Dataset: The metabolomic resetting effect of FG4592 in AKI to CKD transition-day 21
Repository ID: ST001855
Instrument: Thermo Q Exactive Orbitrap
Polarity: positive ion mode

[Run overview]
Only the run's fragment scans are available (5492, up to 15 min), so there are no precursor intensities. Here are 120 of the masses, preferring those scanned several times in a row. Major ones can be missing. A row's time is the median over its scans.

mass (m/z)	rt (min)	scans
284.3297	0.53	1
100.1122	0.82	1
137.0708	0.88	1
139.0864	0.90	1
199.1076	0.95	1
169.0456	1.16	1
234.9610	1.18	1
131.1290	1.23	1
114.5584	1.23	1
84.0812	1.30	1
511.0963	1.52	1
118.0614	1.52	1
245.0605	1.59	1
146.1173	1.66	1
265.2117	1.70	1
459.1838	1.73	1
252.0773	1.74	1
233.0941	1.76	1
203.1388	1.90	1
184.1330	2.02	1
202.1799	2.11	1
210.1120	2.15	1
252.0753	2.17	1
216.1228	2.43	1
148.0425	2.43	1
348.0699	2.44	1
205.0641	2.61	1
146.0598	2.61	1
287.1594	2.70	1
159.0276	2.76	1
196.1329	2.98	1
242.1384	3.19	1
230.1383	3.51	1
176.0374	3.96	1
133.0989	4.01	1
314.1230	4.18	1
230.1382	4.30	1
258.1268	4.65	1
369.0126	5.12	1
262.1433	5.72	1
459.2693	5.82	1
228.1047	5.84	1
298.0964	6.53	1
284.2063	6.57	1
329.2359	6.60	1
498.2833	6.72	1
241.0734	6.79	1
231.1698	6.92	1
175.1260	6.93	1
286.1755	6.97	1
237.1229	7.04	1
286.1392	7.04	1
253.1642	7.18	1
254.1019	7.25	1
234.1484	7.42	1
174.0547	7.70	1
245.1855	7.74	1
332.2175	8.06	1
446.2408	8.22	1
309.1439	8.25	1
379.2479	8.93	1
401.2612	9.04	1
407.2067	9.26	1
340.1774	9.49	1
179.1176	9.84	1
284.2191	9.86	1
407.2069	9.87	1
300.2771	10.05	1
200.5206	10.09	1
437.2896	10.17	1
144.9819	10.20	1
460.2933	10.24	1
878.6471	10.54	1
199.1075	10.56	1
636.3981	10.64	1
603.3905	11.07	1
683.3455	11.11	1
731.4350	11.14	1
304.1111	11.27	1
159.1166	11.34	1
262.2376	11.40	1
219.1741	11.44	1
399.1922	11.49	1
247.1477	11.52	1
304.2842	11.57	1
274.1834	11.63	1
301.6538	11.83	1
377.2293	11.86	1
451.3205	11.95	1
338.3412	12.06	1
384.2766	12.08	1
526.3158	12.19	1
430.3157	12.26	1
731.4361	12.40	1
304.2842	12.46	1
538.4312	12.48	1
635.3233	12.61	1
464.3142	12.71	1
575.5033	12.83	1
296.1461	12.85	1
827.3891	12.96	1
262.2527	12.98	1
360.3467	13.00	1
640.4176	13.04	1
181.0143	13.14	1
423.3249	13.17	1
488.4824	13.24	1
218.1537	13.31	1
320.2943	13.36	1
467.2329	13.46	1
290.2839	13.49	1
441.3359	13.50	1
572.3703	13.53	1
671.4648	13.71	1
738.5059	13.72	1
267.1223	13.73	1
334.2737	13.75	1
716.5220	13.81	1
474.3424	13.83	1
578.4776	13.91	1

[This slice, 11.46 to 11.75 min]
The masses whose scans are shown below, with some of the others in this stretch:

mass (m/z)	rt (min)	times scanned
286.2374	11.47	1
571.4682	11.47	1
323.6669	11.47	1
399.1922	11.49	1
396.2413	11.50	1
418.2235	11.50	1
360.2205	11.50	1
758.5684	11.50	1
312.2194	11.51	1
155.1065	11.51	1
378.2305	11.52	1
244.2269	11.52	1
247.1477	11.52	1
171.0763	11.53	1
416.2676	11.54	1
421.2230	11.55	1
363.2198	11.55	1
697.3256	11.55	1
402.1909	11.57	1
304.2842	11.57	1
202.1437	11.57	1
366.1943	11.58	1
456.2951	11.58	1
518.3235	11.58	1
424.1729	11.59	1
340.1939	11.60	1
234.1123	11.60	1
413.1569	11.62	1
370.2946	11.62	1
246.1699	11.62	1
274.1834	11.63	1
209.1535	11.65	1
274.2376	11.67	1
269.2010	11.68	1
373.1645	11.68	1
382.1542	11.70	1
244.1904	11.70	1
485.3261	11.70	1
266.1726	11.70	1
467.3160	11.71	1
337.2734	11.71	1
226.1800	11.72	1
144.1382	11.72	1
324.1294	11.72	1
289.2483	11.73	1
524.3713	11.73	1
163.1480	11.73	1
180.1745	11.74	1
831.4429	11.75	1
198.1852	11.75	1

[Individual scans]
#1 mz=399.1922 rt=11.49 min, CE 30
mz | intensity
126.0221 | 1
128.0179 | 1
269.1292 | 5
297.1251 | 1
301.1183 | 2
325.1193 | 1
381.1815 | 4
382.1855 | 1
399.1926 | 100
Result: No formula scored well. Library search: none.

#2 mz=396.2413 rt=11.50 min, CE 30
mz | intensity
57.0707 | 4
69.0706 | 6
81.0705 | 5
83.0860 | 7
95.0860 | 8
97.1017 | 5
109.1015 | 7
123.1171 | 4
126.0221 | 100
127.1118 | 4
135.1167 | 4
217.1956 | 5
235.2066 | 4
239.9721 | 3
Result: Likely formula C18H37NO6S ([M+H]+, ion C18H38NO6S+). Confidence 0.81.
Peak formulas, by exact mass:
  57.0707: C4H9+
  69.0706: C5H9+
  81.0705: C6H9+
  83.0860: C6H11+
  95.0860: C7H11+
  97.1017: C7H13+
  109.1015: C8H13+
  126.0221: C2H8NO3S+
  217.1956: C16H25+
  235.2066: C16H27O+
Candidates for C18H37NO6S [M+H]+, with the chance of each:
  O=C(CCCCCCCCC(O)CCCCCCO)NCCS(=O)(=O)O (in silico) (0.13)
  CCCCCCCCCC(O)(CO)CCC(C)C(=O)NCCS(=O)(=O)O (in silico) (0.03)
  something else (0.84)

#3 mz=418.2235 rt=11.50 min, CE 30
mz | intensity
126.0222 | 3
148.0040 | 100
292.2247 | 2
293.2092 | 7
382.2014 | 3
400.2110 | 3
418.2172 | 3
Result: Elutes with scan 2, and together they fit one molecule, C18H37NO6S, as [M+H]+ there and [M+Na]+ here. The ion is then C18H37NNaO6S+.
Peak formulas, by exact mass:
  293.2092: C16H30NaO3+ (C2H7NO3S lost)
Candidates for C18H37NO6S [M+Na]+, with the chance of each:
  O=C(CCCCCCCCC(O)CCCCCCO)NCCS(=O)(=O)O (in silico) (0.06)
  O=C(CCCCCCCC(O)CCCCCCCO)NCCS(=O)(=O)O (in silico) (0.05)
  something else (0.89)

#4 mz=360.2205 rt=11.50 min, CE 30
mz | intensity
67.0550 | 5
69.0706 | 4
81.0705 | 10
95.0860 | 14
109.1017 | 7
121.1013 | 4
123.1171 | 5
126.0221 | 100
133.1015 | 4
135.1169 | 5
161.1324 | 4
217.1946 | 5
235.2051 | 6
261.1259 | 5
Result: Likely formula C18H33NO4S ([M+H]+, ion C18H34NO4S+). Confidence 0.76.
Peak formulas, by exact mass:
  67.0550: C5H7+
  69.0706: C5H9+
  81.0705: C6H9+
  95.0860: C7H11+
  109.1017: C8H13+
  121.1013: C9H13+
  123.1171: C9H15+
  126.0221: C2H8NO3S+
  135.1169: C10H15+
  161.1324: C12H17+

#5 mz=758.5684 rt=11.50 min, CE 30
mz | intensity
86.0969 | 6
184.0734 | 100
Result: [M+H]+ of PC 34:2, C42H80NO8P. Confidence 0.99.
Peak formulas, by exact mass:
  86.0969: C5H12N+
  184.0734: C5H15NO4P+

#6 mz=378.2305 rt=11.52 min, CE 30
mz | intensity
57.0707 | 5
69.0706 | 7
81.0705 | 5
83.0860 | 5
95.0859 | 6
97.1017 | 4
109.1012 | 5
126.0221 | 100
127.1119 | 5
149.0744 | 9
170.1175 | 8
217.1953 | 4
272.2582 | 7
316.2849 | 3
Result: Level 3: related to FA 13:1 amide of taurine, with +C3H6O (+58.0419 Da). 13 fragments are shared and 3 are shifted. Likely C18H35NO5S, observed as [M+H]+. The scaffold is a hypothesis.
Peak formulas, by exact mass:
  57.0707: C4H9+
  69.0706: C5H9+
  81.0705: C6H9+
  83.0860: C6H11+
  95.0859: C7H11+
  97.1017: C7H13+
  109.1012: C8H13+
  126.0221: C2H8NO3S+
  127.1119: C8H15O+

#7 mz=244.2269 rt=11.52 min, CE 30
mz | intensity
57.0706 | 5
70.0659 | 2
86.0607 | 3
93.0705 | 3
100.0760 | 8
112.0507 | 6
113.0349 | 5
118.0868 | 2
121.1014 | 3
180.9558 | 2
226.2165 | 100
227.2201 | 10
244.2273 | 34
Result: Likely formula C14H29NO2 ([M+H]+, ion C14H30NO2+). Confidence 0.93.
Peak formulas, by exact mass:
  57.0706: C4H9+ (C10H21NO2 lost)
  100.0760: C5H10NO+ (C9H20O lost)
  226.2165: C14H28NO+ (H2O lost)
  244.2273: precursor

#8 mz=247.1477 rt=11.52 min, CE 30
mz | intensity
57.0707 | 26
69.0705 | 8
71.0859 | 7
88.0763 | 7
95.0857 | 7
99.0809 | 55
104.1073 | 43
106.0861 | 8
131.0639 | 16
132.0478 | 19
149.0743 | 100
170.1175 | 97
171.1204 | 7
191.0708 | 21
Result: [M+H]+ of C11H22N2O2S; best candidate, uncertain: CC(C)(C)CC(=O)NCCC(=O)NCCS. Confidence 0.56. Class: Fatty Acyls.
Peak formulas, by exact mass:
  57.0707: C4H9+ (C7H14N2O2S lost)
  69.0705: C5H9+ (C6H14N2O2S lost)
  71.0859: C5H11+ (C6H12N2O2S lost)
  88.0763: C4H10NO+ (C7H13NOS lost)
  95.0857: C7H11+ (C4H12N2O2S lost)
  99.0809: C6H11O+ (C5H12N2OS lost)
  104.1073: C5H14NO+ (C6H9NOS lost)
  106.0861: C4H12NO2+ (C7H11NS lost)
  131.0639: C5H11N2S+ (C6H12O2 lost)
  132.0478: C5H10NOS+ (C6H13NO lost)
  149.0743: C5H13N2OS+ (C6H10O lost)
  170.1175: C9H16NO2+ (C2H7NS lost)
Candidates for C11H22N2O2S [M+H]+, with the chance of each:
  CC(C)(C)CC(=O)NCCC(=O)NCCS (0.56)
  something else (0.44)

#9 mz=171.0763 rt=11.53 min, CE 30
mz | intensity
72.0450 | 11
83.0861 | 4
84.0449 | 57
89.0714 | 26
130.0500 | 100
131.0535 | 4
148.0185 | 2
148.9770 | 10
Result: Composition C7H11N2O3+; not identified further. Confidence 1.00. Class: Carboxylic acids and derivatives.
Peak formulas, by exact mass:
  72.0450: C3H6NO+ (C4H5NO2 lost)
  84.0449: C4H6NO+ (C3H5NO2 lost)
  89.0714: C3H9N2O+ (C4H2O2 lost)
  130.0500: C5H8NO3+ (C2H3N lost)

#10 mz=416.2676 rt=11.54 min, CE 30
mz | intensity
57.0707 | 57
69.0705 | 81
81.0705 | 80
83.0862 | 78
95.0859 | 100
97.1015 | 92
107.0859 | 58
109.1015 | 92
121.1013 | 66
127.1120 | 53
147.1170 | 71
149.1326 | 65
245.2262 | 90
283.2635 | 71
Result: Small ions: 149.1326 C11H17+, 147.1170 C11H15+, 127.1120 C8H15O+, 121.1013 C9H13+, 109.1015 C8H13+, 107.0859 C8H11+, 97.1015 C7H13+, 95.0859 C7H11+, 83.0862 C6H11+, 81.0705 C6H9+, 69.0705 C5H9+. Formula candidates: C20H39N3O4P+, score 0.27. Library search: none.

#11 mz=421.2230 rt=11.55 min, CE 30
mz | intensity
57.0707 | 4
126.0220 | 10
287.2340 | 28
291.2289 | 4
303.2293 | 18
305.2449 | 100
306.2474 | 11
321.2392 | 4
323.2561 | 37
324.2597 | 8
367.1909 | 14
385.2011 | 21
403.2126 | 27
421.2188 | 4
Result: No formula scored well. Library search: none.

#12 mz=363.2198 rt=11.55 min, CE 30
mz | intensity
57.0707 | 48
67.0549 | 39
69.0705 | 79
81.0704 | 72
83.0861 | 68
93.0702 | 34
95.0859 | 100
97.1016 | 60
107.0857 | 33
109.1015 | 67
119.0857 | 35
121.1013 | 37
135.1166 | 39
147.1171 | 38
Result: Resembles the [M+H]+ spectrum of FA 18:1 (m/z 283.2632); the precursor differs by +O3S. (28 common, 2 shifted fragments) Ion C18H35O5S+, neutral C18H34O5S. Suggests sulfate added. The link is tentative.
Peak formulas, by exact mass:
  57.0707: C4H9+
  67.0549: C5H7+
  69.0705: C5H9+
  81.0704: C6H9+
  83.0861: C6H11+
  93.0702: C7H9+
  95.0859: C7H11+
  97.1016: C7H13+
  107.0857: C8H11+
  109.1015: C8H13+
  119.0857: C9H11+
  121.1013: C9H13+
  135.1166: C10H15+
  147.1171: C11H15+

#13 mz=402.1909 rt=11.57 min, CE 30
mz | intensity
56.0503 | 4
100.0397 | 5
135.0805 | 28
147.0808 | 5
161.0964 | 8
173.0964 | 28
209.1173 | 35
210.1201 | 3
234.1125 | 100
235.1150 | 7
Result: Composition C22H28NO6+; not identified further. Confidence 0.98. Class: Benzene and substituted derivatives.
Peak formulas, by exact mass:
  56.0503: C3H6N+
  100.0397: C4H6NO2+
  135.0805: C9H11O+
  147.0808: C10H11O+
  161.0964: C11H13O+
  173.0964: C12H13O+
  209.1173: C12H17O3+ (C10H11NO3 lost)
  234.1125: C13H16NO3+ (C9H12O3 lost)

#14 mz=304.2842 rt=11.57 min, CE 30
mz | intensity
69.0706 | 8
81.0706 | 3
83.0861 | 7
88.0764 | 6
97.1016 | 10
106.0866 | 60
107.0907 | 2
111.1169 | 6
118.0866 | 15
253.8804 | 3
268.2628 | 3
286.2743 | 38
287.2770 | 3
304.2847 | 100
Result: Likely formula C17H37NO3 ([M+H]+, ion C17H38NO3+). Confidence 0.93.
Peak formulas, by exact mass:
  69.0706: C5H9+
  81.0706: C6H9+
  83.0861: C6H11+
  88.0764: C4H10NO+
  97.1016: C7H13+
  106.0866: C4H12NO2+ (C13H26O lost)
  111.1169: C8H15+
  118.0866: C5H12NO2+ (C12H26O lost)
  286.2743: C17H36NO2+ (H2O lost)
  304.2847: precursor
Candidates for C17H37NO3 [M+H]+, with the chance of each:
  CCCCCCCCCCCC(O)CN(CCO)CCO (in silico) (0.14)
  CCCCCCCCCC(O)CCCN(CCO)CCO (in silico) (0.03)
  something else (0.83)

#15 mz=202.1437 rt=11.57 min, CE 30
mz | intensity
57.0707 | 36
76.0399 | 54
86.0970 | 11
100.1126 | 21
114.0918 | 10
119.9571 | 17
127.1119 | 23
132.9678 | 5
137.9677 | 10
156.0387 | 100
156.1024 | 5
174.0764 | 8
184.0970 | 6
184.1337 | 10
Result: Likely formula C10H19NO3 ([M+H]+, ion C10H20NO3+). Confidence 0.98. The spectrum may be mixed.
Peak formulas, by exact mass:
  57.0707: C4H9+ (C6H11NO3 lost)
  76.0399: C2H6NO2+ (C8H14O lost)
  86.0970: C5H12N+ (C5H8O3 lost)
  100.1126: C6H14N+ (C4H6O3 lost)
  114.0918: C6H12NO+ (C4H8O2 lost)
  127.1119: C8H15O+ (C2H5NO2 lost)
  156.1024: C8H14NO2+ (C2H6O lost)
  184.1337: C10H18NO2+ (H2O lost)

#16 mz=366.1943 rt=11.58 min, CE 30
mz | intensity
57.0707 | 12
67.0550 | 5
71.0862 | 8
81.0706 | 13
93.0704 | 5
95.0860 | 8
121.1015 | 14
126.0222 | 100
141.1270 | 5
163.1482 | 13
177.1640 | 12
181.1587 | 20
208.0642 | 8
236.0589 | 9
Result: Tentative composition C16H32NO6S+. Confidence 0.72.
Peak formulas, by exact mass:
  57.0707: C4H9+
  67.0550: C5H7+
  71.0862: C5H11+
  81.0706: C6H9+
  93.0704: C7H9+
  95.0860: C7H11+
  121.1015: C9H13+
  126.0222: C2H8NO3S+
  141.1270: C9H17O+
  163.1482: C12H19+
  177.1640: C13H21+
  181.1587: C12H21O+ (C4H11NO5S lost)
  208.0642: C7H14NO4S+ (C9H18O2 lost)
  236.0589: C8H14NO5S+ (C8H18O lost)

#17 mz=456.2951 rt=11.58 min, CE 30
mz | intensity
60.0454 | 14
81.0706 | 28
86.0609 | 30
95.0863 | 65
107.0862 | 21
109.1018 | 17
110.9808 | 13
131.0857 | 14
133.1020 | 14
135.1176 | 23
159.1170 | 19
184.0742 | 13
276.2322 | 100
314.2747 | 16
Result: Tentative composition C24H42NO7+. Confidence 0.61.
Peak formulas, by exact mass:
  81.0706: C6H9+
  95.0863: C7H11+
  107.0862: C8H11+
  109.1018: C8H13+
  131.0857: C10H11+
  133.1020: C10H13+
  135.1176: C10H15+
  159.1170: C12H15+
  276.2322: C18H30NO+ (C6H12O6 lost)

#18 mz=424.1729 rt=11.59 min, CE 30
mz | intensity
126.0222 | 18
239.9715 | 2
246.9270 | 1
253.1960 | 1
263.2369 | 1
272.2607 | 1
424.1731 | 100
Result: Composition C22H27NNaO6+; not identified further. Another ion of the same compound would help confirm this.

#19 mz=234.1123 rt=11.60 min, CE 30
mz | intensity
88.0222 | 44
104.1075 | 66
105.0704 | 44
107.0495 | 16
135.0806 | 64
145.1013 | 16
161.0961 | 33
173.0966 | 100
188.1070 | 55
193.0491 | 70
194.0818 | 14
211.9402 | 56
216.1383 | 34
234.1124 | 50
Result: Composition C13H16NO3+; not identified further. Confidence 0.97.
Peak formulas, by exact mass:
  105.0704: C8H9+ (C5H7NO3 lost)
  107.0495: C7H7O+ (C6H9NO2 lost)
  135.0806: C9H11O+ (C4H5NO2 lost)
  145.1013: C11H13+ (C2H3NO3 lost)
  161.0961: C11H13O+ (C2H3NO2 lost)
  173.0966: C12H13O+ (CH3NO2 lost)
  188.1070: C12H14NO+ (CH2O2 lost)
  194.0818: C10H12NO3+ (C3H4 lost)
  234.1124: precursor

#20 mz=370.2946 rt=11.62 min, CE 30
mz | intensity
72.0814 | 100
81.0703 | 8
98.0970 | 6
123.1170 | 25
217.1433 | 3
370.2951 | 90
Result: Level 2: Methyl 1,2,2,6,6-pentamethyl-4-piperidinyl sebacate | C21H39NO4 | [M+H]+ | COC(=O)CCCCCCCCC(=O)OC1CC(C)(C)N(C)C(C)(C)C1 Isomers are not excluded.
Peak formulas, by exact mass:
  72.0814: C4H10N+
  81.0703: C6H9+
  98.0970: C6H12N+
  123.1170: C9H15+
  370.2951: precursor

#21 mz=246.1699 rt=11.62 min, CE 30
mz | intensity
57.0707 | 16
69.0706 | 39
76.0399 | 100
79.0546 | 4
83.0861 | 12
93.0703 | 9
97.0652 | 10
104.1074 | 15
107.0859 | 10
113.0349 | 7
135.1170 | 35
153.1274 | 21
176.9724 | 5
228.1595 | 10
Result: Composition C12H24NO4+; not identified further. Confidence 1.00.
Peak formulas, by exact mass:
  57.0707: C4H9+ (C8H15NO4 lost)
  69.0706: C5H9+ (C7H15NO4 lost)
  76.0399: C2H6NO2+ (C10H18O2 lost)
  79.0546: C6H7+
  83.0861: C6H11+ (C6H13NO4 lost)
  93.0703: C7H9+
  97.0652: C6H9O+ (C6H15NO3 lost)
  104.1074: C5H14NO+ (C7H10O3 lost)
  107.0859: C8H11+
  135.1170: C10H15+
  153.1274: C10H17O+ (C2H7NO3 lost)
  228.1595: C12H22NO3+ (H2O lost)

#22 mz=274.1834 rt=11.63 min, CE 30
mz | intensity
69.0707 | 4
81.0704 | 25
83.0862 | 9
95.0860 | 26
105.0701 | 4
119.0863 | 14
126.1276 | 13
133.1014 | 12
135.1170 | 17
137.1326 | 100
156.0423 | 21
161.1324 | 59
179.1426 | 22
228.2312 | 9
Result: Tentative composition C14H28NO2S+. Confidence 0.78.
Peak formulas, by exact mass:
  69.0707: C5H9+
  81.0704: C6H9+ (C8H19NO2S lost)
  83.0862: C6H11+ (C8H17NO2S lost)
  95.0860: C7H11+ (C7H17NO2S lost)
  105.0701: C8H9+
  119.0863: C9H11+
  126.1276: C8H16N+ (C6H12O2S lost)
  133.1014: C10H13+
  135.1170: C10H15+
  137.1326: C10H17+ (C4H11NO2S lost)
  161.1324: C12H17+
  179.1426: C12H19O+

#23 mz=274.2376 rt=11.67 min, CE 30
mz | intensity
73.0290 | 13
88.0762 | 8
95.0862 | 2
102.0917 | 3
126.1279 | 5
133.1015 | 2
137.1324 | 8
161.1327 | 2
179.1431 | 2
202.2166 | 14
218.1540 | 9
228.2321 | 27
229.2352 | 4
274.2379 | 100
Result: Composition C15H32NO3+; not identified further. Confidence 0.98.
Peak formulas, by exact mass:
  73.0290: C3H5O2+
  88.0762: C4H10NO+ (C11H22O2 lost)
  95.0862: C7H11+
  102.0917: C5H12NO+ (C10H20O2 lost)
  126.1279: C8H16N+ (C7H16O3 lost)
  133.1015: C10H13+
  137.1324: C10H17+
  161.1327: C12H17+
  179.1431: C12H19O+
  202.2166: C12H28NO+ (C3H4O2 lost)
  228.2321: C14H30NO+ (CH2O2 lost)
  274.2379: precursor

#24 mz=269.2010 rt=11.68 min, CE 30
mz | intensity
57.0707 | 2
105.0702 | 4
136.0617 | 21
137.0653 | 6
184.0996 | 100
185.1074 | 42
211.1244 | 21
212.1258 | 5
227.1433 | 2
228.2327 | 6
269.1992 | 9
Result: Best structure, with high confidence: 6PPD, CC(C)CC(C)Nc1ccc(Nc2ccccc2)cc1 (C18H24N2, [M+H]+). Confidence 0.93.
Peak formulas, by exact mass:
  105.0702: C8H9+ (C10H16N2 lost)
  184.0996: C12H12N2+•
  185.1074: C12H13N2+ (C6H12 lost)
  211.1244: C14H15N2+ from *C(C)Nc1ccc(Nc2ccccc2)cc1
  269.1992: precursor
Candidates for C18H24N2 [M+H]+, with the chance of each:
  6PPD, CC(C)CC(C)Nc1ccc(Nc2ccccc2)cc1 (0.93)
  something else (0.07)

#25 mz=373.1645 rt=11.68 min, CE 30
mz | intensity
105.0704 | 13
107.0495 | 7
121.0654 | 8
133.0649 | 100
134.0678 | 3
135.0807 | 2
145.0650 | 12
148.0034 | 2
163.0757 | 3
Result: Composition C21H25O6+; not identified further. Confidence 0.98.
Peak formulas, by exact mass:
  105.0704: C8H9+
  107.0495: C7H7O+
  121.0654: C8H9O+
  133.0649: C9H9O+
  145.0650: C10H9O+

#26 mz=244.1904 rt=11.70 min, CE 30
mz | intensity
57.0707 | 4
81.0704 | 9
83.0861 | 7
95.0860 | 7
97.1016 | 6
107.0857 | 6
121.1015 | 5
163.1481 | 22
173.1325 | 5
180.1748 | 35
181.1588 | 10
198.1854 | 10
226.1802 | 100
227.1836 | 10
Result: Likely formula C13H25NO3 ([M+H]+, ion C13H26NO3+). Confidence 0.98.
Peak formulas, by exact mass:
  57.0707: C4H9+ (C9H17NO3 lost)
  81.0704: C6H9+ (C7H17NO3 lost)
  83.0861: C6H11+ (C7H15NO3 lost)
  95.0860: C7H11+ (C6H15NO3 lost)
  97.1016: C7H13+ (C6H13NO3 lost)
  107.0857: C8H11+
  121.1015: C9H13+
  163.1481: C12H19+
  173.1325: C13H17+
  180.1748: C12H22N+ (CH2O2 + H2O lost)
  181.1588: C12H21O+ (CH5NO2 lost)
  198.1854: C12H24NO+ (CH2O2 lost)
  226.1802: C13H24NO2+ (H2O lost)
Candidates for C13H25NO3 [M+H]+, with the chance of each:
  13-amino-13-oxotridecanoic acid, NC(=O)CCCCCCCCCCCC(=O)O (in silico) (0.21)
  something else (0.79)

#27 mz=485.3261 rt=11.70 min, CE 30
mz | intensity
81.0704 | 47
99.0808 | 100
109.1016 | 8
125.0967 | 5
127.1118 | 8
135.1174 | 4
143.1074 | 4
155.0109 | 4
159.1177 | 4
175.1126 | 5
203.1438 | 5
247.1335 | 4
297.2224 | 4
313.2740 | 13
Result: Composition C30H45O5+; not identified further. Confidence 1.00.
Peak formulas, by exact mass:
  81.0704: C6H9+
  99.0808: C6H11O+
  109.1016: C8H13+
  125.0967: C8H13O+
  127.1118: C8H15O+
  135.1174: C10H15+
  175.1126: C12H15O+
  203.1438: C14H19O+
  313.2740: C19H37O3+ (C11H8O2 lost)

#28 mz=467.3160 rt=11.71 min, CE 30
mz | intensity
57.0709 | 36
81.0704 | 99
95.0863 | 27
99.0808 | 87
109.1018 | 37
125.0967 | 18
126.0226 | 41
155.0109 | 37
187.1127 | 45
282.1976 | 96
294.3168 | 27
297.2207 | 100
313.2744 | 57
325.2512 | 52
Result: Tentative composition C30H43O4+. Another ion of the same compound would help confirm this. Confidence 0.75.
Peak formulas, by exact mass:
  57.0709: C4H9+
  81.0704: C6H9+
  95.0863: C7H11+
  99.0808: C6H11O+
  109.1018: C8H13+
  125.0967: C8H13O+
  187.1127: C13H15O+
  282.1976: C20H26O+•
  313.2744: C19H37O3+ (C11H6O lost)

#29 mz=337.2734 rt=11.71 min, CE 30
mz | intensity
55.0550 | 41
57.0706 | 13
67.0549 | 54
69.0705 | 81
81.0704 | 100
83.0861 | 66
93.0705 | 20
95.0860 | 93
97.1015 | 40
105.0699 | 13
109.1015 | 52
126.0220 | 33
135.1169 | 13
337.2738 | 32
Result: Composition C21H37O3+; not identified further. Confidence 1.00.
Peak formulas, by exact mass:
  55.0550: C4H7+
  57.0706: C4H9+
  67.0549: C5H7+
  69.0705: C5H9+
  81.0704: C6H9+
  83.0861: C6H11+
  93.0705: C7H9+
  95.0860: C7H11+
  97.1015: C7H13+
  105.0699: C8H9+
  109.1015: C8H13+
  135.1169: C10H15+
  337.2738: precursor

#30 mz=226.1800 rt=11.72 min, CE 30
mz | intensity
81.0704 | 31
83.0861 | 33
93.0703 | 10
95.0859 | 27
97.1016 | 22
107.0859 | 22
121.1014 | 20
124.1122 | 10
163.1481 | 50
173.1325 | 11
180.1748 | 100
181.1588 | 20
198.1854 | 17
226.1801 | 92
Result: Appears at about the same time as scan 26, and the two masses fit one molecule, C13H25NO3, as [M+H]+ there and [M+H-H2O]+ here. So this ion is probably C13H24NO2+.
Peak formulas, by exact mass:
  81.0704: C6H9+ (C7H15NO2 lost)
  83.0861: C6H11+ (C7H13NO2 lost)
  93.0703: C7H9+ (C6H15NO2 lost)
  95.0859: C7H11+ (C6H13NO2 lost)
  97.1016: C7H13+ (C6H11NO2 lost)
  107.0859: C8H11+ (C5H13NO2 lost)
  121.1014: C9H13+ (C4H11NO2 lost)
  124.1122: C8H14N+ (C5H10O2 lost)
  163.1481: C12H19+ (CH5NO2 lost)
  173.1325: C13H17+ (2 H2O + NH3 lost)
  180.1748: C12H22N+ (CH2O2 lost)
  181.1588: C12H21O+ (CH3NO lost)
  198.1854: C12H24NO+ (CO lost)
  226.1801: precursor

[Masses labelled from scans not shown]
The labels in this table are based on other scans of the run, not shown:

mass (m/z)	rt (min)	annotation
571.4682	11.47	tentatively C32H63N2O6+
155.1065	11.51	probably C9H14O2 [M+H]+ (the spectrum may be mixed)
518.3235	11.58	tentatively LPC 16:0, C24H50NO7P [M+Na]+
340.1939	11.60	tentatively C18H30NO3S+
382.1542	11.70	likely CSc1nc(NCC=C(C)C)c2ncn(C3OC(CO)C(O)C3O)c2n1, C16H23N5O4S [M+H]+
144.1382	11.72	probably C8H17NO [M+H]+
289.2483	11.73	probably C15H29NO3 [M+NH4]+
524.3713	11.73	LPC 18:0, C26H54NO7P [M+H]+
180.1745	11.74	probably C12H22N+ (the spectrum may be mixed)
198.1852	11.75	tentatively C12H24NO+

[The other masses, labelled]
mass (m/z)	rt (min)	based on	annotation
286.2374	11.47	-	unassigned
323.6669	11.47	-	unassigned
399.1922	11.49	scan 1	unassigned
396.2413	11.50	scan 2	probably C18H37NO6S [M+H]+
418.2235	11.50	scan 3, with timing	probably [M+Na]+ of the molecule that gives 396.2413 (C18H37NO6S)
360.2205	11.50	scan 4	probably C18H33NO4S [M+H]+
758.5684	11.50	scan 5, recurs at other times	PC 34:2, C42H80NO8P [M+H]+ (perhaps background, or a peak's tail)
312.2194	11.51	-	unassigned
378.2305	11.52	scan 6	probably C18H35NO5S [M+H]+
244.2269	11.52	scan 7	probably C14H29NO2 [M+H]+
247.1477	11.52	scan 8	tentatively CC(C)(C)CC(=O)NCCC(=O)NCCS, C11H22N2O2S [M+H]+
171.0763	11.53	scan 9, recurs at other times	C7H11N2O3+ (perhaps background, or a peak's tail)
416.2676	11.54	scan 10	unassigned
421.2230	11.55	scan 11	unassigned
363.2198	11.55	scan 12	probably C18H34O5S [M+H]+
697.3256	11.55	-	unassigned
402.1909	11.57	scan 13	C22H28NO6+
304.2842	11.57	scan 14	probably C17H37NO3 [M+H]+
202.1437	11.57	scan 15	probably C10H19NO3 [M+H]+ (the spectrum may be mixed)
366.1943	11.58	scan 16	tentatively C16H32NO6S+
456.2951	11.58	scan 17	tentatively C24H42NO7+
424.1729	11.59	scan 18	probably C22H27NNaO6+
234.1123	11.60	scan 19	C13H16NO3+
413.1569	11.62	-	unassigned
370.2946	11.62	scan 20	putatively Methyl 1,2,2,6,6-pentamethyl-4-piperidinyl sebacate, C21H39NO4 [M+H]+, usually a lab contaminant
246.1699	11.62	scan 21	C12H24NO4+
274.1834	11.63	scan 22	tentatively C14H28NO2S+
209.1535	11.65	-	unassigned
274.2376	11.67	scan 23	C15H32NO3+
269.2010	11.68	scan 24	6PPD, C18H24N2 [M+H]+, usually a lab contaminant
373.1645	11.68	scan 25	C21H25O6+
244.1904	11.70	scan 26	probably C13H25NO3 [M+H]+
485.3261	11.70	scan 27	C30H45O5+
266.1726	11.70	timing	probably [M+Na]+ of the molecule that gives 244.1904 (C13H25NO3)
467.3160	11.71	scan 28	tentatively C30H43O4+
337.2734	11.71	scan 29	C21H37O3+
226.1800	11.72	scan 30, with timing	probably [M+H-H2O]+ of the molecule that gives 244.1904 (C13H25NO3)
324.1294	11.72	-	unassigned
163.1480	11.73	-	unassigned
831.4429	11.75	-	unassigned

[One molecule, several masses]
- At 11.50 min, 2 masses probably come from one molecule, C18H37NO6S: 396.2413 [M+H]+ and 418.2235 [M+Na]+.
- At 11.70 min, 3 masses probably come from one molecule, C13H25NO3: 244.1904 [M+H]+, 266.1726 [M+Na]+ and 226.1800 [M+H-H2O]+.